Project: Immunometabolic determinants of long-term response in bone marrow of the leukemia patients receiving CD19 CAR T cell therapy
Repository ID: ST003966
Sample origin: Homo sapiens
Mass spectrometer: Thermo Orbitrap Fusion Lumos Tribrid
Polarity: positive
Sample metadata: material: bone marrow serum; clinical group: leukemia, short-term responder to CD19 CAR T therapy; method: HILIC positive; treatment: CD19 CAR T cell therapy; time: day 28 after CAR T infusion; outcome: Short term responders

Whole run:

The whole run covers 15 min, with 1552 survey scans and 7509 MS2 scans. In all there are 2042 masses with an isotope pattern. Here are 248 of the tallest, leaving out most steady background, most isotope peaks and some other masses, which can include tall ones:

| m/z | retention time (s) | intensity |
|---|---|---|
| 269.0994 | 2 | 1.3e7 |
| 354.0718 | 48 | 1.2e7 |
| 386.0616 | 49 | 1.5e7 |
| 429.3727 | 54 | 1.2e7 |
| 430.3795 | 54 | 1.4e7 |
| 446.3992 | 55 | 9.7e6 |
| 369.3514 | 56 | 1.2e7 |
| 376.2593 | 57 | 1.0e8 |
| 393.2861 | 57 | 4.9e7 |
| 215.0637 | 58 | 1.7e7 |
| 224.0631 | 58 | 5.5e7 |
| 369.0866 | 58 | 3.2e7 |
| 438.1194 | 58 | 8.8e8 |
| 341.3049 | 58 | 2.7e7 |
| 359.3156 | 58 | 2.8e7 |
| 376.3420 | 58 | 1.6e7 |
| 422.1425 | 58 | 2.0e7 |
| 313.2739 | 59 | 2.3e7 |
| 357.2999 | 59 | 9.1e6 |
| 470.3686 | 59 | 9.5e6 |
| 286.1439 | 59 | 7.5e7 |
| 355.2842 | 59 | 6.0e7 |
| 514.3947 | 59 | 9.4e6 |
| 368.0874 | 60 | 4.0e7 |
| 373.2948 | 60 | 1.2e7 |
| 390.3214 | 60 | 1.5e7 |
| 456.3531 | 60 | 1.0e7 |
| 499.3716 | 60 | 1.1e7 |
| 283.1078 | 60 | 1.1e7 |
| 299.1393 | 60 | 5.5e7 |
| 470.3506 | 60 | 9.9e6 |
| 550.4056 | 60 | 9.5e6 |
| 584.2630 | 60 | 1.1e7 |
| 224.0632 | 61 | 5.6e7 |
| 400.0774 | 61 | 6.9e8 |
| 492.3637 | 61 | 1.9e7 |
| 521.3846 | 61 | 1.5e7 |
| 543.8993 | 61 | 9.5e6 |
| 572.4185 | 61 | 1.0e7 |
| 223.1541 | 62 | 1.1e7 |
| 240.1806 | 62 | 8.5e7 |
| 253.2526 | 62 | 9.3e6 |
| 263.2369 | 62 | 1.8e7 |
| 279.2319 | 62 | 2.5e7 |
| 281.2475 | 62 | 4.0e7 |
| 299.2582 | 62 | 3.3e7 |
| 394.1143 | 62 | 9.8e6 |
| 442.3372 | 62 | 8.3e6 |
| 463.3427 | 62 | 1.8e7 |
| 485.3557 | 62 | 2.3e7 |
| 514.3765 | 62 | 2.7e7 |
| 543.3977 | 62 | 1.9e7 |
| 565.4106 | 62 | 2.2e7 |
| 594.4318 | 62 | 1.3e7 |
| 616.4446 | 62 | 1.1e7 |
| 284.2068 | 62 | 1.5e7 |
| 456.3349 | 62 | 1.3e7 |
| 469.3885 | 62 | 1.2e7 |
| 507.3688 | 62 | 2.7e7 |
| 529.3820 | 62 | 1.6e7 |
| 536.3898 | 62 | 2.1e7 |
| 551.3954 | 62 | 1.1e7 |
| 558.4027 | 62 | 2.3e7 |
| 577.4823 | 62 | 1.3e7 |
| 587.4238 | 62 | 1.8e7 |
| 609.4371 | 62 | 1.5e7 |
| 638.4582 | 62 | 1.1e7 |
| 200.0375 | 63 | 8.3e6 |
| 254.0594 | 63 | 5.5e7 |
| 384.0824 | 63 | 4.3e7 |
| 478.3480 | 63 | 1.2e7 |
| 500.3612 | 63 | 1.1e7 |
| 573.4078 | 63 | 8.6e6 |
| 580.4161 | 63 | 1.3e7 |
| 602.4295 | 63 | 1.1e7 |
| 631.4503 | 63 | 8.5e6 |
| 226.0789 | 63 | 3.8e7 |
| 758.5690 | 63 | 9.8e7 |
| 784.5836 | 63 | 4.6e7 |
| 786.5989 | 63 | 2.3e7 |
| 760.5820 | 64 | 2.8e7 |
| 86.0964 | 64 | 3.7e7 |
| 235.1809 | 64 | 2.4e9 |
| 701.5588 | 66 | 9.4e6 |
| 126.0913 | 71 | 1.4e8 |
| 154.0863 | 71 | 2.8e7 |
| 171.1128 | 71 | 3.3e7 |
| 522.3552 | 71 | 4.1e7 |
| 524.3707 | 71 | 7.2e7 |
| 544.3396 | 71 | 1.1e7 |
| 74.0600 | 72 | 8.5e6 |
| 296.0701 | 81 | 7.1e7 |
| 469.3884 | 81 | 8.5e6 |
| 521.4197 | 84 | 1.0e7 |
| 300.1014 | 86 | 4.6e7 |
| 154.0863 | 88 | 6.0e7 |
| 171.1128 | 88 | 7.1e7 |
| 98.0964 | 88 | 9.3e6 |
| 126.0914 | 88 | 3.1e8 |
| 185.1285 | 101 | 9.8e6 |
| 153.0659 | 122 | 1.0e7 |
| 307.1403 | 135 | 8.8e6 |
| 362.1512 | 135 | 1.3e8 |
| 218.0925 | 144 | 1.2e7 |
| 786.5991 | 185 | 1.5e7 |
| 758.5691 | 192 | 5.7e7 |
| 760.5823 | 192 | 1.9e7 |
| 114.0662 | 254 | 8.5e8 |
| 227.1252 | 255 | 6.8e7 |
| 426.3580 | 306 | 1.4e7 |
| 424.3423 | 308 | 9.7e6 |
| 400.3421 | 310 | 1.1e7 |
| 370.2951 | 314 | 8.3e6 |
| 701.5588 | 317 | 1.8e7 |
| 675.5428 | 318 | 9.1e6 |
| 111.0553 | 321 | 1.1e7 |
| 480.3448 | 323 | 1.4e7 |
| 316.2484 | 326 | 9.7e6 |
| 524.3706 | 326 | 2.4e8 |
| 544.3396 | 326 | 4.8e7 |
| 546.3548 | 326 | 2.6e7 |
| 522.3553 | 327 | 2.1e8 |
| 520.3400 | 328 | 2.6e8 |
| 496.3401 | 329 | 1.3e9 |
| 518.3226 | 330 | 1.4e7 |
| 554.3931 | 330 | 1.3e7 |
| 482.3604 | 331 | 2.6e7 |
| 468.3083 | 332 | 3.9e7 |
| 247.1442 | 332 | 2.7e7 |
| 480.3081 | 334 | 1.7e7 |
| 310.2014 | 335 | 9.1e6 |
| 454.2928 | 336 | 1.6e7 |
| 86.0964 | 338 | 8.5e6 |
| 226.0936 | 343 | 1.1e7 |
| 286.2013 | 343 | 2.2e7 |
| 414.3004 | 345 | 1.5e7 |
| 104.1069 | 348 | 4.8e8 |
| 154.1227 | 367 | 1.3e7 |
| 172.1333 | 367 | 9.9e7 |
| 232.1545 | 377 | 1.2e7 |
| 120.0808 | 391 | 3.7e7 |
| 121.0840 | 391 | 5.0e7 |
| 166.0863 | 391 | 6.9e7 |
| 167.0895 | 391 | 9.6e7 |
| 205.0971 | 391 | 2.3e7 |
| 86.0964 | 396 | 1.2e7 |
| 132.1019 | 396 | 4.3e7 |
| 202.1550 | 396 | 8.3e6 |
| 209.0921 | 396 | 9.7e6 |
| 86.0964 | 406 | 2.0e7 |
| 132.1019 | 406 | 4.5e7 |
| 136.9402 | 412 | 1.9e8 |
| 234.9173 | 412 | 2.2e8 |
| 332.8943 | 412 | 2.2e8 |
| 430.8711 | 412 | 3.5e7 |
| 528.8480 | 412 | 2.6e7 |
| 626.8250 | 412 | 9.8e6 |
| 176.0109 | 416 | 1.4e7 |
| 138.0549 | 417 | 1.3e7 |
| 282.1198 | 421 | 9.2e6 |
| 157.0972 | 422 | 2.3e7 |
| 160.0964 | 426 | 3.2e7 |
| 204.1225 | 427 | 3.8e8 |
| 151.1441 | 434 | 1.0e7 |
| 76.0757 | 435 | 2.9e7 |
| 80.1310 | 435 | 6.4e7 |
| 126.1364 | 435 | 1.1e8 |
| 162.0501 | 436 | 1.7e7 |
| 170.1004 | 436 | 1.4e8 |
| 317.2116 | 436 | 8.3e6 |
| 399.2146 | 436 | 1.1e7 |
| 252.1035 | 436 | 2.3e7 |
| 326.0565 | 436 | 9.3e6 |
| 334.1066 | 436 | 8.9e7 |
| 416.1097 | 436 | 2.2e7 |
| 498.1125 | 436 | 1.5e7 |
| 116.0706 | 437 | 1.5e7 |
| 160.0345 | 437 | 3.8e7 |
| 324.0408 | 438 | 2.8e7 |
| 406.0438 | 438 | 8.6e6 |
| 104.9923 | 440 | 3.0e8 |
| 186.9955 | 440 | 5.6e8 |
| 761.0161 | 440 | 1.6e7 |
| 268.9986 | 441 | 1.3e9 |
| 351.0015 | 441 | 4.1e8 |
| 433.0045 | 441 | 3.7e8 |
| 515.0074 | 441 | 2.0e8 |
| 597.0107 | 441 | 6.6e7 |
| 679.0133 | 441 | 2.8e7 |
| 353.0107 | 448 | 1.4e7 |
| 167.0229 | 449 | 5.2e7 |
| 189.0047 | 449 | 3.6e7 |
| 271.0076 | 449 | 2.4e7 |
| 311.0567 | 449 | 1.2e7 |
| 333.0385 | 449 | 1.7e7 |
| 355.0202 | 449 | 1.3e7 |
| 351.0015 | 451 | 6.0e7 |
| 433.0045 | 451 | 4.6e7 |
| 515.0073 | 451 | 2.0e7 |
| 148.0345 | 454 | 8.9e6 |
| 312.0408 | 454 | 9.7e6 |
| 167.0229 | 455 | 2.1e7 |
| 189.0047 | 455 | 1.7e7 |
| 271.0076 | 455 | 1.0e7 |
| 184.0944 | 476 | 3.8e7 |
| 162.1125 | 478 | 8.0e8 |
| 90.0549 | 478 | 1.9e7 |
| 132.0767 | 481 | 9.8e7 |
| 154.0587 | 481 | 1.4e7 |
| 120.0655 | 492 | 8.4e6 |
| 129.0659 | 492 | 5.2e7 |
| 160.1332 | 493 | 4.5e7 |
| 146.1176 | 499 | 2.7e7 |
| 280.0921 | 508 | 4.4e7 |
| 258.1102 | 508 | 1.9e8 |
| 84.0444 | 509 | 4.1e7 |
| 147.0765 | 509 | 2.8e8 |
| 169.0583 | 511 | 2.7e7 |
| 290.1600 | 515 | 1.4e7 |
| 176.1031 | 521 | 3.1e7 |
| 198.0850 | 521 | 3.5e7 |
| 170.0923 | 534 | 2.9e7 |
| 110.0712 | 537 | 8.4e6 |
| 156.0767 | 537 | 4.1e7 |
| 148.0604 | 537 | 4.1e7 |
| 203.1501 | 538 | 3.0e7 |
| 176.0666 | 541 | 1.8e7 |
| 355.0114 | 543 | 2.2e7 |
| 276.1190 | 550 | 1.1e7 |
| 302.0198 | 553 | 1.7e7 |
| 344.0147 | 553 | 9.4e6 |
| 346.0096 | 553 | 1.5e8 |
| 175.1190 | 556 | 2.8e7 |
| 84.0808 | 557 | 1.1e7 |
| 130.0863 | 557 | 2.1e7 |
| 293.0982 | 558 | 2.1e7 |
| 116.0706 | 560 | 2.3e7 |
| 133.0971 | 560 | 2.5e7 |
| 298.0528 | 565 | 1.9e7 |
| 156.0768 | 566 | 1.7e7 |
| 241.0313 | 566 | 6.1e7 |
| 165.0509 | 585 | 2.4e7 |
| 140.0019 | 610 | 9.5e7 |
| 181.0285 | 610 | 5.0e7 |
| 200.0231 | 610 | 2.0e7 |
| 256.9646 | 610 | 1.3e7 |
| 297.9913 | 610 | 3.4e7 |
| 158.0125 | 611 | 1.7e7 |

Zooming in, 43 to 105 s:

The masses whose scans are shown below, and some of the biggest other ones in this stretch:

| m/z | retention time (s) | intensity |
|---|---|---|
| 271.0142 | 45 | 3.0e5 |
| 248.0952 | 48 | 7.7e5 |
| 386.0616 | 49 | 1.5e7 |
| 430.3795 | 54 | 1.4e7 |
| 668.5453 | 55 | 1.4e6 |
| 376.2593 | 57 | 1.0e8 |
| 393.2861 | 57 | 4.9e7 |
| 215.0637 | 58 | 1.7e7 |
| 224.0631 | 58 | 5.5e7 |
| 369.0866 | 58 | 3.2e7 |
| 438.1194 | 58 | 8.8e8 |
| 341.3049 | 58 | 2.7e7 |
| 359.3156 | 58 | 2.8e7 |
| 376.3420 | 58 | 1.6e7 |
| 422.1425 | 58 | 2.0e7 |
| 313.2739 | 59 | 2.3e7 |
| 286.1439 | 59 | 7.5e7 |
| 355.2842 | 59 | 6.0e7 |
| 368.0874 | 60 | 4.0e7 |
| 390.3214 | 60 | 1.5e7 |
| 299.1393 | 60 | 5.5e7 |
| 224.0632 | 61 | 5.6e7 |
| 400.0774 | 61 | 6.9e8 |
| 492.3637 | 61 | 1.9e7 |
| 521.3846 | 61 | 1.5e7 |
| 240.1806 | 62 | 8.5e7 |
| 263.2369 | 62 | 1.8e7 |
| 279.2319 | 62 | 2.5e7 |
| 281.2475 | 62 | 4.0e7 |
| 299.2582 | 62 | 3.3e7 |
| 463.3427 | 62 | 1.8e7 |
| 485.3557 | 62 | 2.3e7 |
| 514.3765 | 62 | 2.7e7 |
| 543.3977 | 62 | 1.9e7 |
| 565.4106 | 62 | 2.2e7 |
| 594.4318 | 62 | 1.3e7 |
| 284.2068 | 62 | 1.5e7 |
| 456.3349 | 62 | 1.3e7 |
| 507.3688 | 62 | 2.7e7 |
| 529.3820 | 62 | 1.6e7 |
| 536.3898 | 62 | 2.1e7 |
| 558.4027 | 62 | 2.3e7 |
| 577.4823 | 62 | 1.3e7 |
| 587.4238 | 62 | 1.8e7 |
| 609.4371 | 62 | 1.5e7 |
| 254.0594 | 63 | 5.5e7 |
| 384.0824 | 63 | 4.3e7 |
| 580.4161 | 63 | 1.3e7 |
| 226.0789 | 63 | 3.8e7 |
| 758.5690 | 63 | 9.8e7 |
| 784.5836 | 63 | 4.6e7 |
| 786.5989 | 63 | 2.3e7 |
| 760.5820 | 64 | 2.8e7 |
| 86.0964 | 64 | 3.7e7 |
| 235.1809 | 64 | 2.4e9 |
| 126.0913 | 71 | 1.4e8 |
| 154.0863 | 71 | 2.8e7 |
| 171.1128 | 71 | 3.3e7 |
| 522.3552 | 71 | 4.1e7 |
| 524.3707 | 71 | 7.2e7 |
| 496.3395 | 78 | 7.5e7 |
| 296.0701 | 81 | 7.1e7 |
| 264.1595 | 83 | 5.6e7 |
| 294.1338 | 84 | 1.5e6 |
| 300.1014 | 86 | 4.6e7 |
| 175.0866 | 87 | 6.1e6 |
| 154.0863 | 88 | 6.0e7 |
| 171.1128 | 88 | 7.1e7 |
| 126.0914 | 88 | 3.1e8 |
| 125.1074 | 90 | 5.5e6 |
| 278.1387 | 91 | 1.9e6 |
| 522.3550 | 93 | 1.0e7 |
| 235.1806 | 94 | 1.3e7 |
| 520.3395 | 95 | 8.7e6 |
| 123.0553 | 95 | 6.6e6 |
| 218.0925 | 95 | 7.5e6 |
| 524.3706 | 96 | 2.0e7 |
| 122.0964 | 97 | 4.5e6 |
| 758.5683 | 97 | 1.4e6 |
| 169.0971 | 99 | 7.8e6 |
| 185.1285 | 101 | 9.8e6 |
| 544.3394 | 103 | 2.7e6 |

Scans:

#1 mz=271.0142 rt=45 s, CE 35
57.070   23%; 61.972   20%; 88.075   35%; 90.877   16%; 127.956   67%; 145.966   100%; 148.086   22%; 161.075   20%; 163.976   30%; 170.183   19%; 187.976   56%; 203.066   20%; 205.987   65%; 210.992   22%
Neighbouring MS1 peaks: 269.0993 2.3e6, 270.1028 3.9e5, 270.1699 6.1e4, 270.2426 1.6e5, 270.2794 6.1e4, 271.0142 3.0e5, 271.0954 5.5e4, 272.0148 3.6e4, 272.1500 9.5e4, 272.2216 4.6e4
Likely inorganic or metal-containing ion. (p = 0.80)

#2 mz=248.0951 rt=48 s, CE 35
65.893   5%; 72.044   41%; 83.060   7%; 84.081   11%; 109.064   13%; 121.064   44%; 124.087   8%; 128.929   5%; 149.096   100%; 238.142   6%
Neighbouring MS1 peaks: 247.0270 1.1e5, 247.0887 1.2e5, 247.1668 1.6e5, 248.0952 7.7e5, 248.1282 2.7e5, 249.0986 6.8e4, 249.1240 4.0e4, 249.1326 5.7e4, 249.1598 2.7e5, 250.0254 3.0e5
Tentative formulas, best first: C10H18NO4S+ 0.56. Assuming C10H18NO4S+: peaks explained: 149.096 C10H13O+, 121.064 C8H9O+, 109.064 C7H9O+, 84.081 C5H10N+, 72.044 C3H6NO+. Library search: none.

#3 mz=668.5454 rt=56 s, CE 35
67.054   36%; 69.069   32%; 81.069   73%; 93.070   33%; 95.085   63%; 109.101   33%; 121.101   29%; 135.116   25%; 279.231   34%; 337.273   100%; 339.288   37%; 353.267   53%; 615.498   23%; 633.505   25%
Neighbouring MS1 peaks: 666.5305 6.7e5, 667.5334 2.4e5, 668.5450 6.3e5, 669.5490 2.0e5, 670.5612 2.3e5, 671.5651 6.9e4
Ion formula probably C39H74NO7+.
Peak formulas, by exact mass: 67.054 C5H7+; 69.069 C5H9+; 81.069 C6H9+; 93.070 C7H9+; 95.085 C7H11+; 109.101 C8H13+; 121.101 C9H13+; 135.116 C10H15+; 279.231 C18H31O2+; 337.273 C21H37O3+; 339.288 C21H39O3+; 353.267 C21H37O4+; 615.498 C39H67O5+ loss of 2 H2O + NH3; 633.505 C39H69O6+ loss of H2O + NH3

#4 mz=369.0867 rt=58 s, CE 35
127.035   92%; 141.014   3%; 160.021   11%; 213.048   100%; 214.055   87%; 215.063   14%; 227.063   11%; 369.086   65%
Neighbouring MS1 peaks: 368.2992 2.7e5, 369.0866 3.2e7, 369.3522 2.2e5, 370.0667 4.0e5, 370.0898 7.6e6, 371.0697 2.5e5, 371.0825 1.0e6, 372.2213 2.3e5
Tentative formulas, best first: C14H17N4O6S+ 0.56. If right, neutral C14H16N4O6S, [M+H]+. Assuming C14H17N4O6S+: fragment formulas: 227.063 C13H11N2S+, 215.063 C12H11N2S+, 213.048 C12H9N2S+, 160.021 C9H6NS+. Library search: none.

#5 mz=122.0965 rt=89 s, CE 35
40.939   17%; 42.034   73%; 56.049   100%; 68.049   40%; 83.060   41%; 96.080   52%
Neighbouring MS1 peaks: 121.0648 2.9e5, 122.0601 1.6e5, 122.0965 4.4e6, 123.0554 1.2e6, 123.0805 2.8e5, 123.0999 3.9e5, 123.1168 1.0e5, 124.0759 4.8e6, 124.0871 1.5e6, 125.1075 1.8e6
Ion formula C8H12N+; adduct and structure open. (p = 0.93).
Peak formulas, by exact mass: 42.034 C2H4N+ loss of C6H8; 56.049 C3H6N+ loss of C5H6; 68.049 C4H6N+ loss of C4H6; 96.080 C6H10N+ loss of C2H2
Structure candidates for C8H13NO [M+H-H2O]+, most likely first: Tropinone, CN1C2CCC1CC(=O)C2: 13%; 4,5-Dimethyl-2-propyloxazole, CCCc1nc(C)c(C)o1: 4%; none of these: 83%

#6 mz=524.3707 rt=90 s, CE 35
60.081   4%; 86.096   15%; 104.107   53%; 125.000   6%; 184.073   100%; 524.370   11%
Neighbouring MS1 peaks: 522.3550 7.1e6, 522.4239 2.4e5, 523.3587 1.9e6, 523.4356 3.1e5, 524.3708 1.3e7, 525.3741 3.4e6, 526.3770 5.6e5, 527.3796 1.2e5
Lipid: LPC 18:0 (C26H54NO7P, [M+H]+).
Peak formulas, by exact mass: 86.096 C5H12N+; 104.107 C5H14NO+; 125.000 C2H6O4P+; 184.073 C5H15NO4P+; 524.370 C26H55NO7P+ (precursor)

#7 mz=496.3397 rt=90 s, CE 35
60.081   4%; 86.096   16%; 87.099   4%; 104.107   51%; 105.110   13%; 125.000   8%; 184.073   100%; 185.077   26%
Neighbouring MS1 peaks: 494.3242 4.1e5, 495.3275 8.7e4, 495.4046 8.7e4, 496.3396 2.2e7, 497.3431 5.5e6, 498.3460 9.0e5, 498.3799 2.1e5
lysophosphatidylcholine; LPC 16:0; C24H50NO7P; [M+H]+.
Peak formulas, by exact mass: 60.081 C3H10N+; 86.096 C5H12N+; 104.107 C5H14NO+; 125.000 C2H6O4P+; 184.073 C5H15NO4P+

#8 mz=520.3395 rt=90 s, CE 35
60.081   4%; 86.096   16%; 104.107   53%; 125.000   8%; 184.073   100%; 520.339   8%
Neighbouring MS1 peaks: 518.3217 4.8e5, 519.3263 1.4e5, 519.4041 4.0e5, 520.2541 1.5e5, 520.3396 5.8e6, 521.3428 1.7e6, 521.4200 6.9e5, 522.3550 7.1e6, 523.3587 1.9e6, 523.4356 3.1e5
Level 3: LPC 18:2 | C26H50NO7P | [M+H]+.
Peak formulas, by exact mass: 60.081 C3H10N+; 86.096 C5H12N+; 104.107 C5H14NO+; 125.000 C2H6O4P+; 184.073 C5H15NO4P+; 520.339 C26H51NO7P+ (precursor)

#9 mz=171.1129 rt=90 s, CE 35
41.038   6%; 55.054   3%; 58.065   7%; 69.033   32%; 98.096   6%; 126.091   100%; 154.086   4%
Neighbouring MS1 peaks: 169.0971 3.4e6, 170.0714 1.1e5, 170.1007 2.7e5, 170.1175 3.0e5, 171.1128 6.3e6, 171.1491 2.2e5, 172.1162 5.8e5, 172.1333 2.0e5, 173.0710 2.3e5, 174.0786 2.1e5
Putatively Levetiracetam (C8H14N2O2, [M+H]+): CCC(C(N)=O)N1CCCC1=O. (Organic acids and derivatives > Carboxylic acids and derivatives).
Peak formulas, by exact mass: 41.038 C3H5+; 55.054 C4H7+; 58.065 C3H8N+; 69.033 C4H5O+; 98.096 C6H12N+ loss of C2H3NO2; 126.091 C7H12NO+ loss of CH3NO; 154.086 C8H12NO2+ loss of NH3

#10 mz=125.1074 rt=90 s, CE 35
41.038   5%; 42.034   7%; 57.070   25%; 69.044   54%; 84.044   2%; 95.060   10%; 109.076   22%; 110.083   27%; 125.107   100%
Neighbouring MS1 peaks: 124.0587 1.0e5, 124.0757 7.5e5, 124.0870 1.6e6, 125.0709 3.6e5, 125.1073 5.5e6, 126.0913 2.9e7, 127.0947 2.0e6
Ion formula C7H13N2+; adduct and structure open. (p = 1.00). Likely class: Azoles. May be an in-source fragment.
Peak formulas, by exact mass: 41.038 C3H5+ loss of C4H8N2; 42.034 C2H4N+ loss of C5H9N; 57.070 C4H9+ loss of C3H4N2; 69.044 C3H5N2+ loss of C4H8; 95.060 C5H7N2+ loss of C2H6; 109.076 C6H9N2+ loss of CH4; 125.107 C7H13N2+ (precursor)

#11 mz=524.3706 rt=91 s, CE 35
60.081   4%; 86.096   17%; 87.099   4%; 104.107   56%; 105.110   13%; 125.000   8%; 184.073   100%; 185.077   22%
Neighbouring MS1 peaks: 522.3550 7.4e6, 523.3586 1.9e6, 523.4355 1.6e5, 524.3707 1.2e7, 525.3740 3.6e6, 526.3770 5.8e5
lysophosphatidylcholine; LPC 18:0; C26H54NO7P; [M+H]+.
Peak formulas, by exact mass: 60.081 C3H10N+; 86.096 C5H12N+; 104.107 C5H14NO+; 125.000 C2H6O4P+; 184.073 C5H15NO4P+

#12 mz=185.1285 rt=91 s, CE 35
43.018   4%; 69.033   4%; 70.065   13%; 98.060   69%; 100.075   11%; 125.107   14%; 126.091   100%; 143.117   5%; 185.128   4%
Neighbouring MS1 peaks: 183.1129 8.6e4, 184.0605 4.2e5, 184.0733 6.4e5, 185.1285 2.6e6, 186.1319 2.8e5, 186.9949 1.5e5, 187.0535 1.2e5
Ion formula C9H17N2O2+; adduct and structure open. (p = 1.00). Likely class: Pyrrolidines.
Peak formulas, by exact mass: 43.018 C2H3O+; 69.033 C4H5O+; 70.065 C4H8N+; 98.060 C5H8NO+ loss of C4H9NO; 100.075 C5H10NO+ loss of C4H7NO; 125.107 C7H13N2+ loss of C2H4O2; 126.091 C7H12NO+ loss of C2H5NO; 143.117 C7H15N2O+ loss of C2H2O; 185.128 C9H17N2O2+ (precursor)

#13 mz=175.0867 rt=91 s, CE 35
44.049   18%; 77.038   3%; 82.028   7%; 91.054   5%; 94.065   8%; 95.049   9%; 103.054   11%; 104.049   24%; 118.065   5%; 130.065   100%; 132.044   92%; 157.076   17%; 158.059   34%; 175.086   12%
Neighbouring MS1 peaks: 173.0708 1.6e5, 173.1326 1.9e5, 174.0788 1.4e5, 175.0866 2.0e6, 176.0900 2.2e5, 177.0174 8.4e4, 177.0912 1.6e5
Ion formula C10H11N2O+; adduct and structure open. May be an in-source fragment. (p = 1.00).
Peak formulas, by exact mass: 44.049 C2H6N+; 82.028 C4H4NO+ loss of C6H7N; 91.054 C7H7+ loss of C3H4N2O; 94.065 C6H8N+ loss of C4H3NO; 95.049 C6H7O+ loss of C4H4N2; 103.054 C8H7+ loss of C2H4N2O; 104.049 C7H6N+ loss of C3H5NO; 118.065 C8H8N+ loss of C2H3NO; 130.065 C9H8N+ loss of CH3NO; 132.044 C8H6NO+ loss of C2H5N; 157.076 C10H9N2+ loss of H2O; 158.059 C10H8NO+ loss of NH3; 175.086 C10H11N2O+ (precursor)

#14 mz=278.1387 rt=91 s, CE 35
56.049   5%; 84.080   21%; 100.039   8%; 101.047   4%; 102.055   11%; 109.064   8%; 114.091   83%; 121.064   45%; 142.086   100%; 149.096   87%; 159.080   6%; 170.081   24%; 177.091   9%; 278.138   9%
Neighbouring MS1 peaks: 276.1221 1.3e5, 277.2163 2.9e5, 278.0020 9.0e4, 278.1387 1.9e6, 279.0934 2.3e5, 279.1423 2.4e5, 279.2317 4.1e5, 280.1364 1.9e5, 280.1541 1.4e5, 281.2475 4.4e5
Ion formula C15H20NO4+; adduct and structure open. (p = 0.99). Likely class: Carboxylic acids and derivatives.
Peak formulas, by exact mass: 56.049 C3H6N+; 84.080 C5H10N+; 100.039 C4H6NO2+; 102.055 C4H8NO2+; 109.064 C7H9O+; 114.091 C6H12NO+; 121.064 C8H9O+; 142.086 C7H12NO2+; 149.096 C10H13O+; 159.080 C11H11O+; 170.081 C8H12NO3+; 177.091 C11H13O2+; 278.138 C15H20NO4+ (precursor)

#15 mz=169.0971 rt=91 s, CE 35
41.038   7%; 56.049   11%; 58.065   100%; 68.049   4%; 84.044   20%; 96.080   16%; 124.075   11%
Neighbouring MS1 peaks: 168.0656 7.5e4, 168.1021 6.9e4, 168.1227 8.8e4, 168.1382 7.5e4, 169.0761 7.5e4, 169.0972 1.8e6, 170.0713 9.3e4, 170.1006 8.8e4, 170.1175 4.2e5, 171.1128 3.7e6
C8H13N2O2+; most likely C8H12N2O2 as [M+H]+. No structure assigned. (p = 0.78).
Peak formulas, by exact mass: 41.038 C3H5+; 56.049 C3H6N+; 58.065 C3H8N+; 84.044 C4H6NO+ loss of C4H7NO; 96.080 C6H10N+ loss of C2H3NO2; 124.075 C7H10NO+ loss of CH3NO

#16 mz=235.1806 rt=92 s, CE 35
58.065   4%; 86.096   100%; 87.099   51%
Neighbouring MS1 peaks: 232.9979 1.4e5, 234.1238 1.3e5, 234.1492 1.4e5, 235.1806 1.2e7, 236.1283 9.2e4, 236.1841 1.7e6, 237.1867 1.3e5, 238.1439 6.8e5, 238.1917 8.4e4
C14H23N2O+; most likely C14H22N2O as [M+H]+. No structure assigned. (p = 0.99). Likely class: Benzene and substituted derivatives.
Peak formulas, by exact mass: 86.096 C5H12N+

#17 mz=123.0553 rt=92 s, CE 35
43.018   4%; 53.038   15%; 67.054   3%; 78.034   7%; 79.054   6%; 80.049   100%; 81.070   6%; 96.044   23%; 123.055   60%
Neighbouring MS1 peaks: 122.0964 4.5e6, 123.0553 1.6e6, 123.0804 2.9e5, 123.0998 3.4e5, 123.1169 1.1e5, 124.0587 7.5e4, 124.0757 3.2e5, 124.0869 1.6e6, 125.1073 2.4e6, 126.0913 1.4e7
C6H6N2O, seen as [M+H]+. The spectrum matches Nicotinamide, NC(=O)c1cccnc1 (MSI level 2). (Organoheterocyclic compounds > Pyridines and derivatives).
Peak formulas, by exact mass: 53.038 C4H5+ loss of C2H2N2O; 78.034 C5H4N+ loss of CH3NO; 80.049 C5H6N+ loss of HNCO; 96.044 C5H6NO+ loss of HCN; 123.055 C6H7N2O+ (precursor)

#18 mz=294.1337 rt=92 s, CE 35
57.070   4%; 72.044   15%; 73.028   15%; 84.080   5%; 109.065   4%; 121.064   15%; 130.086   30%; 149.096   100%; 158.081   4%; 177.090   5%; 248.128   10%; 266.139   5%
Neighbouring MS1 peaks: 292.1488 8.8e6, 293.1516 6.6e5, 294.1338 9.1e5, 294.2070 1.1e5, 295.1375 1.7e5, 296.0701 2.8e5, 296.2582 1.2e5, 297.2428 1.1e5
C15H20NO5+; most likely C15H19NO5 as [M+H]+. No structure assigned. (p = 0.96).
Peak formulas, by exact mass: 72.044 C3H6NO+; 73.028 C3H5O2+; 84.080 C5H10N+; 109.065 C7H9O+; 121.064 C8H9O+; 130.086 C6H12NO2+; 149.096 C10H13O+; 158.081 C7H12NO3+; 177.090 C11H13O2+; 248.128 C14H18NO3+ loss of CH2O2; 266.139 C14H20NO4+ loss of CO

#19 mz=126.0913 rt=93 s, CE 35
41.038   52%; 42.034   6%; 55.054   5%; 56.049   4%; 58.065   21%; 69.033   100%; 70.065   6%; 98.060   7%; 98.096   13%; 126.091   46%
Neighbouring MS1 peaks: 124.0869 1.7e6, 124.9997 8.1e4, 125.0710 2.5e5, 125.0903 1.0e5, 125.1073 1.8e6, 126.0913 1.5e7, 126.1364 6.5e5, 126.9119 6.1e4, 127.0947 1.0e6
Ion formula C7H12NO+; adduct and structure open. May be an in-source fragment. (p = 1.00).
Peak formulas, by exact mass: 41.038 C3H5+ loss of C4H7NO; 42.034 C2H4N+ loss of C5H8O; 55.054 C4H7+ loss of C3H5NO; 58.065 C3H8N+ loss of C4H4O; 69.033 C4H5O+ loss of C3H7N; 70.065 C4H8N+ loss of C3H4O; 98.060 C5H8NO+ loss of C2H4; 98.096 C6H12N+ loss of CO; 126.091 C7H12NO+ (precursor)

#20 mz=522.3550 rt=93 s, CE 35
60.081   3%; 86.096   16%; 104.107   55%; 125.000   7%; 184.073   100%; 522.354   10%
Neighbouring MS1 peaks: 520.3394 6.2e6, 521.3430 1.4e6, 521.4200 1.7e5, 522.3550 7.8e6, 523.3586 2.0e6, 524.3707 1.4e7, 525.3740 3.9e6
Level 3: LPC 18:1 | C26H52NO7P | [M+H]+.
Peak formulas, by exact mass: 86.096 C5H12N+; 104.107 C5H14NO+; 125.000 C2H6O4P+; 184.073 C5H15NO4P+; 522.354 C26H53NO7P+ (precursor)

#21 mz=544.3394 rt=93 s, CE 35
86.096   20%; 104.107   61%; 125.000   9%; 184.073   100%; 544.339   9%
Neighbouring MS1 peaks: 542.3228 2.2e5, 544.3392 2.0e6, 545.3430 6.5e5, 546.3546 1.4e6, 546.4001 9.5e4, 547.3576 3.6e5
Ion formula C26H52NNaO7P+; adduct and structure open. (p = 0.97). Likely class: Glycerophospholipids. This ion alone may not settle the call.
Peak formulas, by exact mass: 86.096 C5H12N+; 104.107 C5H14NO+; 544.339 C26H52NNaO7P+ (precursor)

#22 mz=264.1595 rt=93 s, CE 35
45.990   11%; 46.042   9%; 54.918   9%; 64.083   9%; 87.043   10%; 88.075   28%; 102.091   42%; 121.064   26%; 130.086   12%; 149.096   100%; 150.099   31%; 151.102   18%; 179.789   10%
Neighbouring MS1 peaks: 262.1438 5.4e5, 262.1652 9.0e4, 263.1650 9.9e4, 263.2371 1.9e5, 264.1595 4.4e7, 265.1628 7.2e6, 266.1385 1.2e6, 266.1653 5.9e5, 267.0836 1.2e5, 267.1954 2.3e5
C15H22NO3+; most likely C15H21NO3 as [M+H]+. No structure assigned. (p = 0.95).
Peak formulas, by exact mass: 87.043 C4H7O2+; 88.075 C4H10NO+; 102.091 C5H12NO+; 121.064 C8H9O+; 130.086 C6H12NO2+; 149.096 C10H13O+
Structure candidates for C15H21NO3 [M+H]+, most likely first: 2-(4-methoxyphenyl)-2-methyl-1-morpholin-4-ylpropan-1-one, COc1ccc(C(C)(C)C(=O)N2CCOCC2)cc1: 6%; 1-(4-methoxyphenyl)-2-methyl-2-morpholin-4-ylpropan-1-one, COc1ccc(C(=O)C(C)(C)N2CCOCC2)cc1: 4%; 2-(2-methoxyphenyl)-2-methyl-1-morpholin-4-ylpropan-1-one, COc1ccccc1C(C)(C)C(=O)N1CCOCC1: 3%; none of these: 87%

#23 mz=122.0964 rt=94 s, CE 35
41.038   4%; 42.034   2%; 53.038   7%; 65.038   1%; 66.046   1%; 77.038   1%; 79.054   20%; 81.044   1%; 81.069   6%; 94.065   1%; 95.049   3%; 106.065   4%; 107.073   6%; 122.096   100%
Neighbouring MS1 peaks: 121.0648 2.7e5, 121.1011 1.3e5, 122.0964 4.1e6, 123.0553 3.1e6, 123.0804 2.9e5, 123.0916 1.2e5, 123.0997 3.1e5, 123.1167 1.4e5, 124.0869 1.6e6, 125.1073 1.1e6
Ion formula C8H12N+; adduct and structure open. (p = 1.00). Likely class: Pyridines and derivatives.
Peak formulas, by exact mass: 41.038 C3H5+ loss of C5H7N; 42.034 C2H4N+ loss of C6H8; 53.038 C4H5+ loss of C4H7N; 65.038 C5H5+ loss of C3H7N; 79.054 C6H7+ loss of C2H5N; 81.069 C6H9+ loss of C2H3N; 94.065 C6H8N+ loss of C2H4; 106.065 C7H8N+ loss of CH4; 107.073 C7H9N+•; 122.096 C8H12N+ (precursor)

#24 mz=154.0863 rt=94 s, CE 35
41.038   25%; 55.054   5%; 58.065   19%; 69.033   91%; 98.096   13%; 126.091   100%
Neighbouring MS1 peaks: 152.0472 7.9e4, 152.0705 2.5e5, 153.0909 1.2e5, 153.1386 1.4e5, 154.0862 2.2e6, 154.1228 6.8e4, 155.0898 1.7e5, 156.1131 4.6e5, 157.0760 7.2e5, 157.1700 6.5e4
Comes out with scan 9, and together they fit one molecule, C8H14N2O2, as [M+H]+ there and [M+H-NH3]+ here. The ion is then C8H12NO2+.
Peak formulas, by exact mass: 41.038 C3H5+; 55.054 C4H7+ loss of C4H5NO2; 58.065 C3H8N+ loss of C5H4O2; 69.033 C4H5O+ loss of C4H7NO; 98.096 C6H12N+ loss of C2O2; 126.091 C7H12NO+ loss of CO

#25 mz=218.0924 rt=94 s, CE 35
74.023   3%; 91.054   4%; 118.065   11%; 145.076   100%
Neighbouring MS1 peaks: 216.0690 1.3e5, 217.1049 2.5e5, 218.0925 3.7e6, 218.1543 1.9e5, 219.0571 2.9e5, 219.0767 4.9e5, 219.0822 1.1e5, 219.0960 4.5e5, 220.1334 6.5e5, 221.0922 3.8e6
C11H12N3O2+; most likely C11H11N3O2 as [M+H]+. No structure assigned. (p = 0.84).
Peak formulas, by exact mass: 91.054 C7H7+; 118.065 C8H8N+; 145.076 C9H9N2+ loss of C2H3NO2

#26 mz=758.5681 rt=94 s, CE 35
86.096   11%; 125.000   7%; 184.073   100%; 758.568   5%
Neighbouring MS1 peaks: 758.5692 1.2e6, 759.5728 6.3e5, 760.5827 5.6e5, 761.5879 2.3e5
[M+H]+ of PC 34:2, C42H80NO8P. (p = 0.97).
Peak formulas, by exact mass: 86.096 C5H12N+; 125.000 C2H6O4P+; 184.073 C5H15NO4P+; 758.568 C42H81NO8P+ (precursor)

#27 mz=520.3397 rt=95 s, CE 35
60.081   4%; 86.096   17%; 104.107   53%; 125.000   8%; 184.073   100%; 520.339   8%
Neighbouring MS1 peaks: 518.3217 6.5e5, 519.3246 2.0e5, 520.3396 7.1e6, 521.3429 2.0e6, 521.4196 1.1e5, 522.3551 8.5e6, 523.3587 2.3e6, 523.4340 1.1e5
lysophosphatidylcholine; LPC 18:2; C26H50NO7P; [M+H]+.
Peak formulas, by exact mass: 86.096 C5H12N+; 104.107 C5H14NO+; 125.000 C2H6O4P+; 184.073 C5H15NO4P+; 520.339 C26H51NO7P+ (precursor)

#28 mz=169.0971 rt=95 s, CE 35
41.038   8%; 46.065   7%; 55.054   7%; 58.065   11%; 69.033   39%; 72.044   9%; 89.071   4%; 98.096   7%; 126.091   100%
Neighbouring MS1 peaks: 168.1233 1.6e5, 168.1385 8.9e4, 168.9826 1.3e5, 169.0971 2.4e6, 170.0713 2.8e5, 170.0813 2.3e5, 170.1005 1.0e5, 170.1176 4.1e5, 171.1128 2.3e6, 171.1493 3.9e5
C8H13N2O2+; most likely C8H12N2O2 as [M+H]+. No structure assigned. (p = 0.88).
Peak formulas, by exact mass: 41.038 C3H5+; 46.065 C2H8N+; 55.054 C4H7+; 58.065 C3H8N+; 69.033 C4H5O+; 72.044 C3H6NO+ loss of C5H7NO; 98.096 C6H12N+ loss of C2HNO2; 126.091 C7H12NO+ loss of HNCO

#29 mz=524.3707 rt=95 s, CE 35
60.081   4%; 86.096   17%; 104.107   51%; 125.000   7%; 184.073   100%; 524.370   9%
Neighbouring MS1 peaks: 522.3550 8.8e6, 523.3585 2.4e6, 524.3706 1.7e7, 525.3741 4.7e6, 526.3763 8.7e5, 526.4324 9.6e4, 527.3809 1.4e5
LPC 18:0, C26H54NO7P, [M+H]+; lysophosphatidylcholine by its class-specific fragments.
Peak formulas, by exact mass: 86.096 C5H12N+; 104.107 C5H14NO+; 125.000 C2H6O4P+; 184.073 C5H15NO4P+; 524.370 C26H55NO7P+ (precursor)

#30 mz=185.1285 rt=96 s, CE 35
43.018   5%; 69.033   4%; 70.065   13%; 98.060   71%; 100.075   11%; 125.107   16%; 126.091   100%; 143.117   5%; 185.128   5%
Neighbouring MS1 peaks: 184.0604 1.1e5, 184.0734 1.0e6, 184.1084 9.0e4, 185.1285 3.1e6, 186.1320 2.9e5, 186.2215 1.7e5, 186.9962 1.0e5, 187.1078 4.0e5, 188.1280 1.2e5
Ion formula C9H17N2O2+; adduct and structure open. (p = 1.00). Likely class: Pyrrolidines.
Peak formulas, by exact mass: 43.018 C2H3O+; 69.033 C4H5O+; 70.065 C4H8N+; 98.060 C5H8NO+ loss of C4H9NO; 100.075 C5H10NO+ loss of C4H7NO; 125.107 C7H13N2+ loss of C2H4O2; 126.091 C7H12NO+ loss of C2H5NO; 143.117 C7H15N2O+ loss of C2H2O; 185.128 C9H17N2O2+ (precursor)

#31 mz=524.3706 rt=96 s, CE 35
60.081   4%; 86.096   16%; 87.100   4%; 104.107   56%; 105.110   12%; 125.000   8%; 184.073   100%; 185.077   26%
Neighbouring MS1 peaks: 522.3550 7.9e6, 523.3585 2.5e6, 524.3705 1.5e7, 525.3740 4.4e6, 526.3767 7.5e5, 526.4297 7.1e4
Lipid: LPC 18:0 (C26H54NO7P, [M+H]+).
Peak formulas, by exact mass: 60.081 C3H10N+; 86.096 C5H12N+; 104.107 C5H14NO+; 125.000 C2H6O4P+; 184.073 C5H15NO4P+

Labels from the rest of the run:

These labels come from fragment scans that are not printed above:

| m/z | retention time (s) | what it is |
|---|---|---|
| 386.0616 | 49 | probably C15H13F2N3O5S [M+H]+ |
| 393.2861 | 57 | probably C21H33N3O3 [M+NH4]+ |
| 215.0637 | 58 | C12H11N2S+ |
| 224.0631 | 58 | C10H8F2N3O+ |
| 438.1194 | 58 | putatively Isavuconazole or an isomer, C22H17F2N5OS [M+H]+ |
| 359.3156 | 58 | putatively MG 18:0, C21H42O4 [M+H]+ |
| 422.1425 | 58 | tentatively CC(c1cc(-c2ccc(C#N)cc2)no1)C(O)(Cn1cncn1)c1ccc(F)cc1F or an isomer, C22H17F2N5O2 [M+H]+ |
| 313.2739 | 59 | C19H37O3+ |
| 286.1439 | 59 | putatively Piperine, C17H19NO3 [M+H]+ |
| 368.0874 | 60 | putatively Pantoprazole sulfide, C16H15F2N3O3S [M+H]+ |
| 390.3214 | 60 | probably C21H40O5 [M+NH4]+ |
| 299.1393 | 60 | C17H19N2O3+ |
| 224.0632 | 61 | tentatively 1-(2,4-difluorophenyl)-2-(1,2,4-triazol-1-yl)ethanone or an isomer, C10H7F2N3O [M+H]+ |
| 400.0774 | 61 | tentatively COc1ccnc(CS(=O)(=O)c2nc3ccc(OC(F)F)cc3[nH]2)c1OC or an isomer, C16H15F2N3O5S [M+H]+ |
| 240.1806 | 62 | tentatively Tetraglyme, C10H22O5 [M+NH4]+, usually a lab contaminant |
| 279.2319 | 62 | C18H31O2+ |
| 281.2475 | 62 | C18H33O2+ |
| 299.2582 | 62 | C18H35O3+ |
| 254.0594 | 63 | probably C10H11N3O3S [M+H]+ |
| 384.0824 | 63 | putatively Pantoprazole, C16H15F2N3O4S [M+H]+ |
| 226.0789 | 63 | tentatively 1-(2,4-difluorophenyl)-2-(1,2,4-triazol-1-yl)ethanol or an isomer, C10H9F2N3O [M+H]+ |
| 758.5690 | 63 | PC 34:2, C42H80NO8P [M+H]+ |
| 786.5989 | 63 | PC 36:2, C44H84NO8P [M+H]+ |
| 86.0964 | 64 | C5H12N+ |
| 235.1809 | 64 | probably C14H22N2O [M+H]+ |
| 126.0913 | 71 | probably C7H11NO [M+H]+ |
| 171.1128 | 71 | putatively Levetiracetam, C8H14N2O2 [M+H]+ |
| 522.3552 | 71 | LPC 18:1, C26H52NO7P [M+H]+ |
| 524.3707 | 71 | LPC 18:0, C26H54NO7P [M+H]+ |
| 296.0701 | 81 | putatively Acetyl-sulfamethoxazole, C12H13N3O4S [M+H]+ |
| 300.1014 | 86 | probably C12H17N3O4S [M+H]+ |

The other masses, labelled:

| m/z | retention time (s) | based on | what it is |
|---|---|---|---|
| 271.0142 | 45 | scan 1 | probably an inorganic or metal-containing ion |
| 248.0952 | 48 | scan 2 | unassigned |
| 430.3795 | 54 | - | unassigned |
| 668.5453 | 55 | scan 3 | tentatively C39H74NO7+ |
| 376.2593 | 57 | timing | probably [M+H]+ of the molecule that gives 393.2861 (C21H33N3O3) |
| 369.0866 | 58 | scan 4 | unassigned |
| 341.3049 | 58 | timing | probably [M+H-H2O]+ of the molecule that gives 359.3156 (putatively MG 18:0) |
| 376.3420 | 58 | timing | probably [M+NH4]+ of the molecule that gives 359.3156 (putatively MG 18:0) |
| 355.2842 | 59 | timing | probably [M+H-H2O]+ of the molecule that gives 390.3214 (C21H40O5) |
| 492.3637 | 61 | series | probably a PEG-type polymer or detergent, one of a series 44.026 Da apart in neutral mass |
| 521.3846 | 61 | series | probably a PEG-type polymer or detergent, one of a series 44.026 Da apart in neutral mass |
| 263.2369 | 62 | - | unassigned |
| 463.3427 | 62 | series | probably a PEG-type polymer or detergent, one of a series 44.026 Da apart in neutral mass |
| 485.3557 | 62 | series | probably a PEG-type polymer or detergent, one of a series 44.026 Da apart in neutral mass |
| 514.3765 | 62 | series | probably a PEG-type polymer or detergent, one of a series 44.026 Da apart in neutral mass |
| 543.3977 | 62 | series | probably a PEG-type polymer or detergent, one of a series 44.026 Da apart in neutral mass |
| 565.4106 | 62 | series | probably a PEG-type polymer or detergent, one of a series 44.026 Da apart in neutral mass |
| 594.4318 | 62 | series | probably a PEG-type polymer or detergent, one of a series 44.026 Da apart in neutral mass |
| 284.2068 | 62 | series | probably a PEG-type polymer or detergent, one of a series 44.026 Da apart in neutral mass |
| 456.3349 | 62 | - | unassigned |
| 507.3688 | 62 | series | probably a PEG-type polymer or detergent, one of a series 44.026 Da apart in neutral mass |
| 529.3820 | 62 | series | probably a PEG-type polymer or detergent, one of a series 44.026 Da apart in neutral mass |
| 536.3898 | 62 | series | probably a PEG-type polymer or detergent, one of a series 44.026 Da apart in neutral mass |
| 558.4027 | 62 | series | probably a PEG-type polymer or detergent, one of a series 44.026 Da apart in neutral mass |
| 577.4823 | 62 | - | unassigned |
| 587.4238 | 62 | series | probably a PEG-type polymer or detergent, one of a series 44.026 Da apart in neutral mass |
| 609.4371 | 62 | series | probably a PEG-type polymer or detergent, one of a series 44.026 Da apart in neutral mass |
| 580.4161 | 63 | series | probably a PEG-type polymer or detergent, one of a series 44.026 Da apart in neutral mass |
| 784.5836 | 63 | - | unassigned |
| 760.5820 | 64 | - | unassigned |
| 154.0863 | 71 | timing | probably [M+H-NH3]+ of the molecule that gives 171.1128 (putatively Levetiracetam) |
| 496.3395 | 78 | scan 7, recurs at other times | LPC 16:0, C24H50NO7P [M+H]+ (perhaps background, or a peak's tail) |
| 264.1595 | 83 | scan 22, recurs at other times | probably C15H21NO3 [M+H]+ (perhaps background, or a peak's tail) |
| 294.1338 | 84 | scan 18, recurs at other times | probably C15H19NO5 [M+H]+ (perhaps background, or a peak's tail) |
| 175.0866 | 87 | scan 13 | C10H11N2O+ |
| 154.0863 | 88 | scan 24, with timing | probably [M+H-NH3]+ of the molecule that gives 171.1128 (putatively Levetiracetam) |
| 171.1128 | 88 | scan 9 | putatively Levetiracetam, C8H14N2O2 [M+H]+ |
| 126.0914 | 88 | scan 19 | C7H12NO+ |
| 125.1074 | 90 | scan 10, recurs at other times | C7H13N2+ (perhaps background, or a peak's tail) |
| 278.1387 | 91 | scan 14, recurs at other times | C15H20NO4+ (perhaps background, or a peak's tail) |
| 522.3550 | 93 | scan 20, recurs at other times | LPC 18:1, C26H52NO7P [M+H]+ (perhaps background, or a peak's tail) |
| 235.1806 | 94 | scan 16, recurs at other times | probably C14H22N2O [M+H]+ (perhaps background, or a peak's tail) |
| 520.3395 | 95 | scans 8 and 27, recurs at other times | LPC 18:2, C26H50NO7P [M+H]+ (perhaps background, or a peak's tail) |
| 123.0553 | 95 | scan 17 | putatively Nicotinamide, C6H6N2O [M+H]+ |
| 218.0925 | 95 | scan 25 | probably C11H11N3O2 [M+H]+ |
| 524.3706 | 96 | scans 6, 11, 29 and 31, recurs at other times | LPC 18:0, C26H54NO7P [M+H]+ (perhaps background, or a peak's tail) |
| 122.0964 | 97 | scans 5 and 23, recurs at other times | C8H12N+ (perhaps background, or a peak's tail) |
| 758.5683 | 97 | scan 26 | PC 34:2, C42H80NO8P [M+H]+ |
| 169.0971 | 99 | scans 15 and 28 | probably C8H12N2O2 [M+H]+ |
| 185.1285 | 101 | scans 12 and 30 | C9H17N2O2+ |
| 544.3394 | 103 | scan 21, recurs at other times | probably C26H52NNaO7P+ (perhaps background, or a peak's tail) |

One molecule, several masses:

- At 57 s, 2 masses probably come from one molecule, C21H33N3O3: 393.2861 [M+NH4]+ and 376.2593 [M+H]+.
- At 58 s, 3 masses probably come from one molecule, putatively MG 18:0 (C21H42O4): 359.3156 [M+H]+, 376.3420 [M+NH4]+ and 341.3049 [M+H-H2O]+.
- At 60 s, 2 masses probably come from one molecule, C21H40O5: 390.3214 [M+NH4]+ and 355.2842 [M+H-H2O]+.
- At 71 s, 2 masses probably come from one molecule, putatively Levetiracetam (C8H14N2O2): 171.1128 [M+H]+ and 154.0863 [M+H-NH3]+.
- At 88 s, 2 masses probably come from one molecule, putatively Levetiracetam (C8H14N2O2): 171.1128 [M+H]+ and 154.0863 [M+H-NH3]+.